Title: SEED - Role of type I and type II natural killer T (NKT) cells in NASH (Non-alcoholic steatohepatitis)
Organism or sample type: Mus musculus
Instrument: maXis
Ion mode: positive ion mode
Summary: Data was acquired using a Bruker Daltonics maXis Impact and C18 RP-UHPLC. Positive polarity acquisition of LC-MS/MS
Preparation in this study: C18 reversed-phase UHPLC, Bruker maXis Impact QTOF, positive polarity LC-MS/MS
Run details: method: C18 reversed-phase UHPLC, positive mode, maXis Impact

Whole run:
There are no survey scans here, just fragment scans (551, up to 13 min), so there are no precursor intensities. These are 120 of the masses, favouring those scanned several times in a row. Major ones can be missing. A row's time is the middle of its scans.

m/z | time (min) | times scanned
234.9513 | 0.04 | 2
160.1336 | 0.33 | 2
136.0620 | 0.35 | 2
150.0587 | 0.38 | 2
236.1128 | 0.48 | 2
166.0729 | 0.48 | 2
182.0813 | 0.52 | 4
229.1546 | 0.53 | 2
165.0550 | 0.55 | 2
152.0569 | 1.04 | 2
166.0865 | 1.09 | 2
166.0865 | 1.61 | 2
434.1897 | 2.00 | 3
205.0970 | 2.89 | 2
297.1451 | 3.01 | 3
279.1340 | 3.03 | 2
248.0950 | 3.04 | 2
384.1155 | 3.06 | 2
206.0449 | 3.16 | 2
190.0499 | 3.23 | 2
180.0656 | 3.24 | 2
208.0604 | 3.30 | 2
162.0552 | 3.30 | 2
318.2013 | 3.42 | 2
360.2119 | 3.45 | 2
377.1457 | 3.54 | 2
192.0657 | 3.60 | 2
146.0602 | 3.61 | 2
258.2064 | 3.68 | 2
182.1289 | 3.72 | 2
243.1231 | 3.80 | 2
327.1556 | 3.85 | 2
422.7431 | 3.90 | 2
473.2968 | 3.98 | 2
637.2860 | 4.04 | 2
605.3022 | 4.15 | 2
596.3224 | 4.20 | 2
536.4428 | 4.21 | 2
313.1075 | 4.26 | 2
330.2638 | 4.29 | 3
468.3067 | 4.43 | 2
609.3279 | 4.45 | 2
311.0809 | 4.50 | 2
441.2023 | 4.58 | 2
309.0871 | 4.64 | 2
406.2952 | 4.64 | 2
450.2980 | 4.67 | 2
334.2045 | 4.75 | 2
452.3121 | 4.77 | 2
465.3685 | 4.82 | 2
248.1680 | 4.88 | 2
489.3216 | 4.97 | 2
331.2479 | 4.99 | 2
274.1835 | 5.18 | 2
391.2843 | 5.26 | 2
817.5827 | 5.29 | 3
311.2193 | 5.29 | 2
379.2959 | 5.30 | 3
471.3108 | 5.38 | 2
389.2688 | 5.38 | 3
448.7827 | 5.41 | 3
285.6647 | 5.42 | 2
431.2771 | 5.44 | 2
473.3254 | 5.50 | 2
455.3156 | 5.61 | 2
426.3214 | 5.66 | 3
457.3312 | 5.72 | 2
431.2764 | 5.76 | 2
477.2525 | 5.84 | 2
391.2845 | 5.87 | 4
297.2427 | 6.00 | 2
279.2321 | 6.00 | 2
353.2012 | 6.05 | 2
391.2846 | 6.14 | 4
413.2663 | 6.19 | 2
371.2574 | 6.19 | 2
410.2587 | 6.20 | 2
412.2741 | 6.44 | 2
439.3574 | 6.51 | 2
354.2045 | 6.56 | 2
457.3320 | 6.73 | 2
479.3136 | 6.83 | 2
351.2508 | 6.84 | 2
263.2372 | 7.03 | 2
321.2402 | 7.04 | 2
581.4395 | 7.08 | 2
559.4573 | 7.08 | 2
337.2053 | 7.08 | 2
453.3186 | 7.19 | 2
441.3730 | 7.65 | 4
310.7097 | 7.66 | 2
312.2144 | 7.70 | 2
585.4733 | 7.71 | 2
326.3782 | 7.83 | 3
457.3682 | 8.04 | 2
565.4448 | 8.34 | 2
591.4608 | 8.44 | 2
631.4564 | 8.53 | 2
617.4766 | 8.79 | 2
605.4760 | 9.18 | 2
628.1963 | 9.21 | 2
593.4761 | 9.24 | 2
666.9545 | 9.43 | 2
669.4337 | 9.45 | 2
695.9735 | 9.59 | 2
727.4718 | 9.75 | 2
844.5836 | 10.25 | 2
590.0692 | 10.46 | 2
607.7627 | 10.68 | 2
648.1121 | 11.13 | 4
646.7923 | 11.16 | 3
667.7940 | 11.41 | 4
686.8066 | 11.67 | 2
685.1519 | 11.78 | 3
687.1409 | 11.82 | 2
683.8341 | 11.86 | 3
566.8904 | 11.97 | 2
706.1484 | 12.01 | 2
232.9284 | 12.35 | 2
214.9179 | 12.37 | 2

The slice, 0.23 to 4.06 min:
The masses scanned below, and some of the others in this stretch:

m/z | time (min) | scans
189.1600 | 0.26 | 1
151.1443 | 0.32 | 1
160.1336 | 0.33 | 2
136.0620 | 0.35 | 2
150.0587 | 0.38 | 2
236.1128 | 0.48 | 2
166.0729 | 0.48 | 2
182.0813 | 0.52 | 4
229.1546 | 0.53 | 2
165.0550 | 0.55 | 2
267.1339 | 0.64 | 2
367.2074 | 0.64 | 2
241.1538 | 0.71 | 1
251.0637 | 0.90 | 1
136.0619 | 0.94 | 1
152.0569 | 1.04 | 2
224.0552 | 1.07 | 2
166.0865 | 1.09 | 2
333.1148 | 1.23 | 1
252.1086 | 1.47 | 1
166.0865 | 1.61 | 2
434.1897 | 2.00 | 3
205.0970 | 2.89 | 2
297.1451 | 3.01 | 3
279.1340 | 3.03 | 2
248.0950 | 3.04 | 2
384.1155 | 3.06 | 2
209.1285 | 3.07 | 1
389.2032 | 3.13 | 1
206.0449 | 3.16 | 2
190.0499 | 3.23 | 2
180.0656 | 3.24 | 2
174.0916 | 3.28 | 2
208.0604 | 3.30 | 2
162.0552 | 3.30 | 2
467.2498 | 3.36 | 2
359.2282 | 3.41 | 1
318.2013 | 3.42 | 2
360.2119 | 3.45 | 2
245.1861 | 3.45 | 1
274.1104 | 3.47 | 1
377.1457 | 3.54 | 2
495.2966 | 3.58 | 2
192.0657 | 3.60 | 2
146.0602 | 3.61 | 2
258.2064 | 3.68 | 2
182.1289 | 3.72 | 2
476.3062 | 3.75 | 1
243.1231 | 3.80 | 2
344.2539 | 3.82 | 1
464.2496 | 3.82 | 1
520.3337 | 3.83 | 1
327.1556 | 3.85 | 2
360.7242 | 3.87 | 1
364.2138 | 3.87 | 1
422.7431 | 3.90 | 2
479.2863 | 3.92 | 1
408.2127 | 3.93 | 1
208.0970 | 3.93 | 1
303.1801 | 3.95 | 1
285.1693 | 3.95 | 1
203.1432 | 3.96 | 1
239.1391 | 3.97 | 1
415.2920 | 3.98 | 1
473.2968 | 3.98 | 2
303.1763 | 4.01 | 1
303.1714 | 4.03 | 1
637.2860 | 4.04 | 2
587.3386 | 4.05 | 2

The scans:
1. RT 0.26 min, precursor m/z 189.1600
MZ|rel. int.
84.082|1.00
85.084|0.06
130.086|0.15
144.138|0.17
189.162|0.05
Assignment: [M+H]+, C9H20N2O2, C[N+](C)(C)CCCCC(N)C(=O)[O-], Nepsilon,nepsilon,nepsilon-trimethyllysine [level 2].
Annotated peaks: 84.082 C5H10N+ (loss of C4H11NO2); 130.086 C6H12NO2+ (loss of C3H9N); 144.138 C8H18NO+ (loss of CH3NO); 189.162 C9H21N2O2+ precursor

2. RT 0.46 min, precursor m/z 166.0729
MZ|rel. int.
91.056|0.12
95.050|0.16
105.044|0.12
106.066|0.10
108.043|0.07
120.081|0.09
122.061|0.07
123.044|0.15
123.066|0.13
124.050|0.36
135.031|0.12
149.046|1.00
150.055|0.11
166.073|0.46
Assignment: Ion C6H8N5O+, likely [M+H]+ of C6H7N5O; structure open. Class: Imidazopyrimidines.
Ranked candidates for C6H7N5O [M+H]+: 7-MeG, Cn1cnc2nc(N)nc(O)c21 0.33; 1-Methylguanine, Cn1c(N)nc2nc[nH]c2c1=O 0.05; other 0.62
Annotated peaks: 123.066 C5H7N4+ (loss of HNCO); 124.050 C5H6N3O+ (loss of CH2N2); 135.031 C5H3N4O+ (loss of CH5N); 149.046 C6H5N4O+ (loss of NH3); 166.073 C6H8N5O+ precursor

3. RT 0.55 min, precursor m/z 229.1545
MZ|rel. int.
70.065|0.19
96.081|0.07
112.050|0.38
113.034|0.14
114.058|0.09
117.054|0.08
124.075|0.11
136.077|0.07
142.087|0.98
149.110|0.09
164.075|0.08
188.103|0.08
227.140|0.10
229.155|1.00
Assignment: Composition C11H21N2O3+; not identified further.
Annotated peaks: 70.065 C4H8N+ (loss of C7H13NO3); 96.081 C6H10N+ (loss of C5H11NO3); 113.034 C4H5N2O2+ (loss of C7H16O); 117.054 C5H9O3+ (loss of C6H12N2); 136.077 C8H10NO+; 142.087 C7H12NO2+ (loss of C4H9NO); 229.155 C11H21N2O3+ precursor

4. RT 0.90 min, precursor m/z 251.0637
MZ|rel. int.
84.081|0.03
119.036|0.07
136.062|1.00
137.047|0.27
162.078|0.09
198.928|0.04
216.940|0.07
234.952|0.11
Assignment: Small ions: 136.062 C5H6N5+. Formula: undetermined. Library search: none.

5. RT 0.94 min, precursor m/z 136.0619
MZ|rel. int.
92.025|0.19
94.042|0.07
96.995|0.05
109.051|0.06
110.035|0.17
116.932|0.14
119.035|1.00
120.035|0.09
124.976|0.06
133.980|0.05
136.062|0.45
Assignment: Composition C5H6N5+; not identified further. This scan alone may not settle the call.
Annotated peaks: 109.051 C4H5N4+ (loss of HCN); 119.035 C5H3N4+ (loss of NH3); 136.062 C5H6N5+ precursor

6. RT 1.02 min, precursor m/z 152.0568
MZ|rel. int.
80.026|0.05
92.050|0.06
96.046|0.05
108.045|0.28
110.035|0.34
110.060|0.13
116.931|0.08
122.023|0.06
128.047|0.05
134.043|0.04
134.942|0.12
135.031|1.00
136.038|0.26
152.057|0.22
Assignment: Composition C5H6N5O+; not identified further.
Annotated peaks: 110.035 C4H4N3O+ (loss of CH2N2); 135.031 C5H3N4O+ (loss of NH3); 136.038 C5H4N4O+•; 152.057 C5H6N5O+ precursor

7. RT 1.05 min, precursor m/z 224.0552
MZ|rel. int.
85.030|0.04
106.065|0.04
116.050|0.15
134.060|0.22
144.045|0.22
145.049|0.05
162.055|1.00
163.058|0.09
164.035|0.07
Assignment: Ion C10H10NO5+, likely [M+H]+ of C10H9NO5; structure open.
Ranked candidates for C10H9NO5 [M+H]+: 2,3-dihydro-3,5-dihydroxy-2-oxo-3-indoleacetic acid, O=C(O)CC1(O)C(=O)Nc2ccc(O)cc21 0.45; other 0.55
Annotated peaks: 116.050 C8H6N+ (loss of C2H4O5); 134.060 C8H8NO+ (loss of C2H2O4); 144.045 C9H6NO+ (loss of CH4O4); 162.055 C9H8NO2+ (loss of CH2O3); 164.035 C8H6NO3+ (loss of C2H4O2)

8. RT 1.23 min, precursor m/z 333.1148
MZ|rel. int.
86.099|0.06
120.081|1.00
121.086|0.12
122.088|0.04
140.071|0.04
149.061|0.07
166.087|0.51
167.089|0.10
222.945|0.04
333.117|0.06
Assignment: Small ions: 120.081 C8H10N+. Candidate ion formulas, none certain: C12H22N4O3PS+, score 0.25. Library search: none.

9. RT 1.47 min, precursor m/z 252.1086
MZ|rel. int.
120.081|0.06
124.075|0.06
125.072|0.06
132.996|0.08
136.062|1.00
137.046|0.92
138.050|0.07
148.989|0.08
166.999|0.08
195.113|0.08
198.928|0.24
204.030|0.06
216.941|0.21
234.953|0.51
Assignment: [M+H]+ of C10H13N5O3; best candidate, uncertain: Deoxyadenosine, Nc1ncnc2c1ncn2C1CC(O)C(CO)O1.
Ranked candidates for C10H13N5O3 [M+H]+: Deoxyadenosine, Nc1ncnc2c1ncn2C1CC(O)C(CO)O1 0.61; cordycepin, Nc1ncnc2c1ncn2C1OC(CO)CC1O 0.05; 5'-deoxyadenosine, CC1OC(n2cnc3c(N)ncnc32)C(O)C1O 0.04; other 0.30
Annotated peaks: 120.081 C8H10N+ (loss of C2H4N4O3); 124.075 C7H10NO+ (loss of C3H4N4O2); 125.072 C6H9N2O+ (loss of C4H5N3O2); 136.062 C5H6N5+ (loss of C5H8O3); 137.046 C5H5N4O+ (loss of C5H9NO2)

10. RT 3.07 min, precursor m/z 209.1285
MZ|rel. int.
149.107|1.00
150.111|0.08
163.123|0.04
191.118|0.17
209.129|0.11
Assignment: Composition C11H17N2O2+; not identified further.
Annotated peaks: 149.107 C9H13N2+ (loss of C2H4O2); 191.118 C11H15N2O+ (loss of H2O); 209.129 C11H17N2O2+ precursor

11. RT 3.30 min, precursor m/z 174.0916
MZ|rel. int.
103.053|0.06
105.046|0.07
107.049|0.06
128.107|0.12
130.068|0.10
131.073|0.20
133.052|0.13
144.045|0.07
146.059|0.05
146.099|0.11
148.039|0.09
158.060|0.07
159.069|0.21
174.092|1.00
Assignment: Ion C11H12NO+, likely [M+H]+ of C11H11NO; structure open.
Annotated peaks: 107.049 C7H7O+ (loss of C4H5N); 131.073 C9H9N+•; 133.052 C8H7NO+•; 144.045 C9H6NO+ (loss of C2H6); 146.059 C9H8NO+ (loss of C2H4); 158.060 C10H8NO+ (loss of CH4); 159.069 C10H9NO+•; 174.092 C11H12NO+ precursor

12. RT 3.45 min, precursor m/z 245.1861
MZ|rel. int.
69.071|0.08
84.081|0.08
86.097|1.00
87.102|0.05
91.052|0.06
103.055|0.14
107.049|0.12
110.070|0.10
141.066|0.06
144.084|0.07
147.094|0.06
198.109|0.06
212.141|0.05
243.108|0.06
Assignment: Ion C12H25N2O3+, likely [M+H]+ of C12H24N2O3; structure open.
Ranked candidates for C12H24N2O3 [M+H]+: Leucylleucine, CC(C)CC(N)C(=O)NC(CC(C)C)C(=O)O 0.09; H-Leu-Ile-OH, CCC(C)C(NC(=O)C(N)CC(C)C)C(=O)O 0.07; other 0.84
Annotated peaks: 84.081 C5H10N+ (loss of C7H15NO3); 86.097 C5H12N+ (loss of C7H13NO3); 103.055 C8H7+; 107.049 C7H7O+

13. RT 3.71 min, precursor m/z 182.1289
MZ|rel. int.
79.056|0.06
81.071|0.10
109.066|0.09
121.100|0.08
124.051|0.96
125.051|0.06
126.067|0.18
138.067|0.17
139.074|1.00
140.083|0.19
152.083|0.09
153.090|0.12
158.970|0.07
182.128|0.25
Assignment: Ion C9H16N3O+, likely [M+H]+ of C9H15N3O; structure open.
Annotated peaks: 81.071 C6H9+ (loss of C3H7N3O); 124.051 C5H6N3O+ (loss of C4H10); 126.067 C5H8N3O+ (loss of C4H8); 138.067 C6H8N3O+ (loss of C3H8); 139.074 C6H9N3O+•; 140.083 C6H10N3O+ (loss of C3H6); 153.090 C7H11N3O+•; 182.128 C9H16N3O+ precursor

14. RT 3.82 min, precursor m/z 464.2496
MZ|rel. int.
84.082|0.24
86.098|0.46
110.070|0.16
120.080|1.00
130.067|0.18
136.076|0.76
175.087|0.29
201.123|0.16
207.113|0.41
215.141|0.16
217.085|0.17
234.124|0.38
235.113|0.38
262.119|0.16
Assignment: Ion C22H34N5O6+, likely [M+H]+ of C22H33N5O6; structure open.
Ranked candidates for C22H33N5O6 [M+H]+: CC(C)CC(NC(=O)C(Cc1ccccc1)NC(=O)C(N)CC(N)=O)C(=O)NC(C)C(=O)O (in silico) 0.11; CCC(C)C(NC(=O)C(Cc1ccccc1)NC(=O)C(N)CC(N)=O)C(=O)NC(C)C(=O)O (in silico) 0.04; other 0.85
Annotated peaks: 120.080 C8H10N+; 136.076 C8H10NO+; 175.087 C10H11N2O+; 201.123 C9H17N2O3+; 207.113 C11H15N2O2+; 215.141 C13H17N3+•; 217.085 C11H11N3O2+•; 234.124 C12H16N3O2+; 235.113 C17H15O+; 262.119 C13H16N3O3+

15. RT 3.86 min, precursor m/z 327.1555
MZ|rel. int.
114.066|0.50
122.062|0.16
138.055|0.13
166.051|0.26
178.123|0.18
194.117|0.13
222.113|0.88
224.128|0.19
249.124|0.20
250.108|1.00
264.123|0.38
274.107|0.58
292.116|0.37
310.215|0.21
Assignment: Ion C15H23N2O6+, likely [M+H]+ of C15H22N2O6; structure open.
Annotated peaks: 138.055 C7H8NO2+ (loss of C8H15NO4); 166.051 C8H8NO3+ (loss of C7H15NO3); 178.123 C11H16NO+ (loss of C4H7NO5); 194.117 C11H16NO2+ (loss of C4H7NO4); 222.113 C12H16NO3+ (loss of C3H7NO3); 224.128 C12H18NO3+ (loss of C3H5NO3); 249.124 C13H17N2O3+ (loss of C2H6O3); 250.108 C13H16NO4+ (loss of C2H7NO2); 264.123 C14H18NO4+ (loss of CH5NO2)

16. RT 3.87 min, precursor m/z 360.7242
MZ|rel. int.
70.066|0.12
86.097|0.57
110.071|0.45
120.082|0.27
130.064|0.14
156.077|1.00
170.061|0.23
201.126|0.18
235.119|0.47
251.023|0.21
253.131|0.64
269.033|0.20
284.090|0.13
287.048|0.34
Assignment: Small ions: 156.077 C6H10N3O2+, 86.097 C5H12N+. Formula: undetermined. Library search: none.

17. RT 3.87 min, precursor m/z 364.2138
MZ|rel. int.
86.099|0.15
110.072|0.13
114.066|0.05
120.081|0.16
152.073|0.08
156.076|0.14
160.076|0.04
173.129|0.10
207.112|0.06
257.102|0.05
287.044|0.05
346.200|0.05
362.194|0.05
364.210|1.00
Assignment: Small ions: 120.081 C8H10N+, 114.066 C4H8N3O+, 110.072 C5H8N3+. Formula: undetermined. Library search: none.

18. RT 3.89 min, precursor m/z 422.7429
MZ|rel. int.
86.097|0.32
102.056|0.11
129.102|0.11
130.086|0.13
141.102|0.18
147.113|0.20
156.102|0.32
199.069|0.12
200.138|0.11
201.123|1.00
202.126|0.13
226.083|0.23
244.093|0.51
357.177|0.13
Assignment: Small ions: 156.102 C8H14NO2+, 147.113 C6H15N2O2+, 102.056 C4H8NO2+, 86.097 C5H12N+. Formula: undetermined. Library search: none.

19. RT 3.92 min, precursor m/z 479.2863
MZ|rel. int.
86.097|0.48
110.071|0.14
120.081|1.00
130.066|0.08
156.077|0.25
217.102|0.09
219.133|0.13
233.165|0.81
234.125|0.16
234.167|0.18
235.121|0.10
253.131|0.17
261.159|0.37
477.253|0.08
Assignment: Ion formula probably C24H39N4O6+.
Annotated peaks: 86.097 C5H12N+; 110.071 C5H8N3+; 120.081 C8H10N+; 130.066 C9H8N+; 156.077 C6H10N3O2+; 217.102 C17H13+; 233.165 C14H21N2O+; 234.125 C14H18O3+•; 235.121 C13H17NO3+•; 253.131 C13H19NO4+•

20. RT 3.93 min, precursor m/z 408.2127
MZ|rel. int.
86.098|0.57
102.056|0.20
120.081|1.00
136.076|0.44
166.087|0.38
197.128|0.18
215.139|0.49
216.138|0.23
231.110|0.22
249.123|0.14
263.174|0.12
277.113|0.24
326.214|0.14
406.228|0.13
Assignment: [M+H]+ of C20H29N3O6; a weak lead is Glu-Leu-Phe, CC(C)CC(NC(=O)C(N)CCC(=O)O)C(=O)NC(Cc1ccccc1)C(=O)O or something close to it.
Annotated peaks: 120.081 C8H10N+; 136.076 C8H10NO+; 166.087 C9H12NO2+; 197.128 C10H17N2O2+; 215.139 C10H19N2O3+ (loss of C10H11NO3); 216.138 C14H18NO+ (loss of C6H12N2O5)

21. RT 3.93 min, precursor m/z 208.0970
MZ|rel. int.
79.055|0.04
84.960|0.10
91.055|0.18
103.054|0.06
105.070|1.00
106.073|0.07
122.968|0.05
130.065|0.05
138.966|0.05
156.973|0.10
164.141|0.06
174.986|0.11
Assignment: Composition C11H14NO3+; not identified further.
Annotated peaks: 79.055 C6H7+ (loss of C5H7NO3); 103.054 C8H7+ (loss of C3H7NO3); 105.070 C8H9+ (loss of C3H5NO3); 130.065 C9H8N+ (loss of C2H6O3)

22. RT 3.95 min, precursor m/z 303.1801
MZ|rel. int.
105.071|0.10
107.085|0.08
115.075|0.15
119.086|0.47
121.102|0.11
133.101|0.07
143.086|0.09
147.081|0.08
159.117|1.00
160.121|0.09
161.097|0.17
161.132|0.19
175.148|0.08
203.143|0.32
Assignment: Ion formula probably C15H27O6+.
Annotated peaks: 105.071 C8H9+; 107.085 C8H11+ (loss of C7H16O6); 115.075 C6H11O2+ (loss of C9H16O4); 119.086 C9H11+; 121.102 C9H13+ (loss of C6H14O6); 133.101 C10H13+; 143.086 C11H11+; 147.081 C10H11O+; 159.117 C12H15+; 161.097 C11H13O+; 161.132 C12H17+; 175.148 C13H19+; 203.143 C14H19O+

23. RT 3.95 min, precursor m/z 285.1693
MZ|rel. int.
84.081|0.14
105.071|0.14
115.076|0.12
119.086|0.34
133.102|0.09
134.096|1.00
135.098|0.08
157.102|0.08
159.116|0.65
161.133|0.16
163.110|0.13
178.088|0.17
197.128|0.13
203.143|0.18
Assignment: Small ions: 161.133 C12H17+, 157.102 C12H13+, 134.096 C9H12N+, 119.086 C9H11+, 115.076 C6H11O2+, 105.071 C8H9+, 84.081 C5H10N+. Formula: undetermined. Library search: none.

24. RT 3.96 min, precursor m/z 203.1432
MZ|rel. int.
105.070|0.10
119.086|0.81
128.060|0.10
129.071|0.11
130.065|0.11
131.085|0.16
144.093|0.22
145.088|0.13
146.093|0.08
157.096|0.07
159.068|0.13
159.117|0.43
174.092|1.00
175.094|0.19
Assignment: Ion formula probably C14H19O+. The call may need more than this one scan.

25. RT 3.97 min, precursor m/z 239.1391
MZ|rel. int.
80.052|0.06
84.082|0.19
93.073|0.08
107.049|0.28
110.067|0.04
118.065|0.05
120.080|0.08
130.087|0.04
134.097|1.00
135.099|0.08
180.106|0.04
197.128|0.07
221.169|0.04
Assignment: Ion C12H19N2O3+, likely [M+H]+ of C12H18N2O3; structure open.
Ranked candidates for C12H18N2O3 [M+H]+: CC(=O)NC(CCCCn1cccc1)C(=O)O (in silico) 0.21; other 0.79
Annotated peaks: 107.049 C7H7O+ (loss of C5H12N2O2); 118.065 C8H8N+ (loss of C4H11NO3); 120.080 C8H10N+ (loss of C4H9NO3); 134.097 C9H12N+ (loss of C3H7NO3); 197.128 C10H17N2O2+ (loss of C2H2O)

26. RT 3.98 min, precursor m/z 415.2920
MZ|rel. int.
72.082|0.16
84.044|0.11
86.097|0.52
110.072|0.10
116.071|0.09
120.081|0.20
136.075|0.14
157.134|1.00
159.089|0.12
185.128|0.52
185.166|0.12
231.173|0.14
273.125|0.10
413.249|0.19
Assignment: Ion C20H39N4O5+, likely [M+H]+ of C20H38N4O5; structure open.
Annotated peaks: 84.044 C4H6NO+; 86.097 C5H12N+; 110.072 C5H8N3+; 116.071 C5H10NO2+; 120.081 C8H10N+; 136.075 C8H10NO+; 157.134 C8H17N2O+; 185.128 C9H17N2O2+; 185.166 C10H21N2O+

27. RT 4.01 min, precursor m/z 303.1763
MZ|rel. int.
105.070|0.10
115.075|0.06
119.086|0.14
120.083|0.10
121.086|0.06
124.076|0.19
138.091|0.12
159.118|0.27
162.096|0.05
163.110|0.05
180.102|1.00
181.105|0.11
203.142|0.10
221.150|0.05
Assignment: Small ions: 121.086 C5H13O3+, 119.086 C9H11+, 105.070 C8H9+. Formula: undetermined. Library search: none.

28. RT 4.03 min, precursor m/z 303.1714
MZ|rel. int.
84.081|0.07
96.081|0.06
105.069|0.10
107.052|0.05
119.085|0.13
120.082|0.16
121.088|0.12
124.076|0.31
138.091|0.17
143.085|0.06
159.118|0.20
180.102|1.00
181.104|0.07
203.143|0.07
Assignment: Small ions: 143.085 C11H11+, 138.091 C8H12NO+, 124.076 C7H10NO+, 96.081 C6H10N+, 84.081 C5H10N+. Formula: undetermined. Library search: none.

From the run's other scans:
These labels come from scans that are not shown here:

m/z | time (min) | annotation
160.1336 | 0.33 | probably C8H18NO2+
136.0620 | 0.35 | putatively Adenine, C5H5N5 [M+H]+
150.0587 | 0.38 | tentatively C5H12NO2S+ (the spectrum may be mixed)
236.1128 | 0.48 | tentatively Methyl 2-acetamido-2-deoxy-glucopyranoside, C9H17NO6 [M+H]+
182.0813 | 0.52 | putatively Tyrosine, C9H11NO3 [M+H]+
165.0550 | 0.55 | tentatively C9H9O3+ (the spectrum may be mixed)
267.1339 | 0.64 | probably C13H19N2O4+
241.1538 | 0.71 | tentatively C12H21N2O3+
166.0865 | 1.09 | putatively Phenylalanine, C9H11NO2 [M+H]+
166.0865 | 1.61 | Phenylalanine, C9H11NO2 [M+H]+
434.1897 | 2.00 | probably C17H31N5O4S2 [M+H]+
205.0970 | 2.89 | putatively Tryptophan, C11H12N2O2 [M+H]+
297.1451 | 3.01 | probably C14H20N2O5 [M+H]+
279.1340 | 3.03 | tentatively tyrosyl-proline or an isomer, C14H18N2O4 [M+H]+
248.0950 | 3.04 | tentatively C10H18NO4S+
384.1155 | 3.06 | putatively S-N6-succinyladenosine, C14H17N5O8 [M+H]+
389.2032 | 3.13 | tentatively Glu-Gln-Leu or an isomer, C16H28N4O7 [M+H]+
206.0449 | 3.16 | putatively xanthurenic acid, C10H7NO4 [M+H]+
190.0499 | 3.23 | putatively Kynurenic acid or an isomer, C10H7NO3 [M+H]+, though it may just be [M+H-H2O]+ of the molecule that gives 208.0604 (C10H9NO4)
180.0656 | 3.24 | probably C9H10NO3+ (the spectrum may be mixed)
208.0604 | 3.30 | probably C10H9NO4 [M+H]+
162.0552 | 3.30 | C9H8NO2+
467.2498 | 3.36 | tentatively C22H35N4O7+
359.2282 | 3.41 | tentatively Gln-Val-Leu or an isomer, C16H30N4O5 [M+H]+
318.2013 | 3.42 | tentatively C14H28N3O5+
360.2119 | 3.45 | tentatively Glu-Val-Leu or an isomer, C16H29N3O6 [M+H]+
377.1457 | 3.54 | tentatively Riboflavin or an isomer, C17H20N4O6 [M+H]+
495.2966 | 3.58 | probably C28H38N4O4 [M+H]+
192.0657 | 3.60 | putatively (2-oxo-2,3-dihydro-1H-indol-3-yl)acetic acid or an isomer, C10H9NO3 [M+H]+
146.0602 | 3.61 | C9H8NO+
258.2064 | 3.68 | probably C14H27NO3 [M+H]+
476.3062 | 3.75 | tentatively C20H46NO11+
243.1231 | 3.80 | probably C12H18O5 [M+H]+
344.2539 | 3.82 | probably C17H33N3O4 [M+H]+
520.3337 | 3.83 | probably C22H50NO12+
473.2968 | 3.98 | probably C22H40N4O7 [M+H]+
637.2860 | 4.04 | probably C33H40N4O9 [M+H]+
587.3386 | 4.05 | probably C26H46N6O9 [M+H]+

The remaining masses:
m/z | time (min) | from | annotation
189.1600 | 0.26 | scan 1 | putatively Nepsilon,nepsilon,nepsilon-trimethyllysine, C9H20N2O2 [M+H]+
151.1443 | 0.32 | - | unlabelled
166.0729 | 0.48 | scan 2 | probably C6H7N5O [M+H]+
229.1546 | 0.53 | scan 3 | C11H21N2O3+
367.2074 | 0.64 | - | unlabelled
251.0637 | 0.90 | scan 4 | unlabelled
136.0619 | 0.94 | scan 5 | probably C5H6N5+
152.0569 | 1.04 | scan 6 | C5H6N5O+
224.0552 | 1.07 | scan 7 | probably C10H9NO5 [M+H]+
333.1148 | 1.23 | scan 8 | unlabelled
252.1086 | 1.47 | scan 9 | tentatively Deoxyadenosine, C10H13N5O3 [M+H]+
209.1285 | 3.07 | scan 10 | C11H17N2O2+
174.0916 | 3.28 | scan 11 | probably C11H11NO [M+H]+
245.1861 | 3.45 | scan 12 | probably C12H24N2O3 [M+H]+
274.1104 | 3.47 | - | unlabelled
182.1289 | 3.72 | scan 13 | probably C9H15N3O [M+H]+
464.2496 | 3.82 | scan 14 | probably C22H33N5O6 [M+H]+
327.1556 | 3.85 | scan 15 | probably C15H22N2O6 [M+H]+
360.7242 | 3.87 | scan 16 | unlabelled
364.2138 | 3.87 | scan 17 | unlabelled
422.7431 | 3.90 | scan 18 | unlabelled
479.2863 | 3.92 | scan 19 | tentatively C24H39N4O6+
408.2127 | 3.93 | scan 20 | tentatively Glu-Leu-Phe or an isomer, C20H29N3O6 [M+H]+
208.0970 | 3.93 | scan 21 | C11H14NO3+
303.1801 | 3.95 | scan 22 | tentatively C15H27O6+
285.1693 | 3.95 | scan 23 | unlabelled
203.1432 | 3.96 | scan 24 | tentatively C14H19O+
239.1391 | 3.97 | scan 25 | probably C12H18N2O3 [M+H]+
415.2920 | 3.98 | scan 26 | probably C20H38N4O5 [M+H]+
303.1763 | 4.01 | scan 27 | unlabelled
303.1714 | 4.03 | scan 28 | unlabelled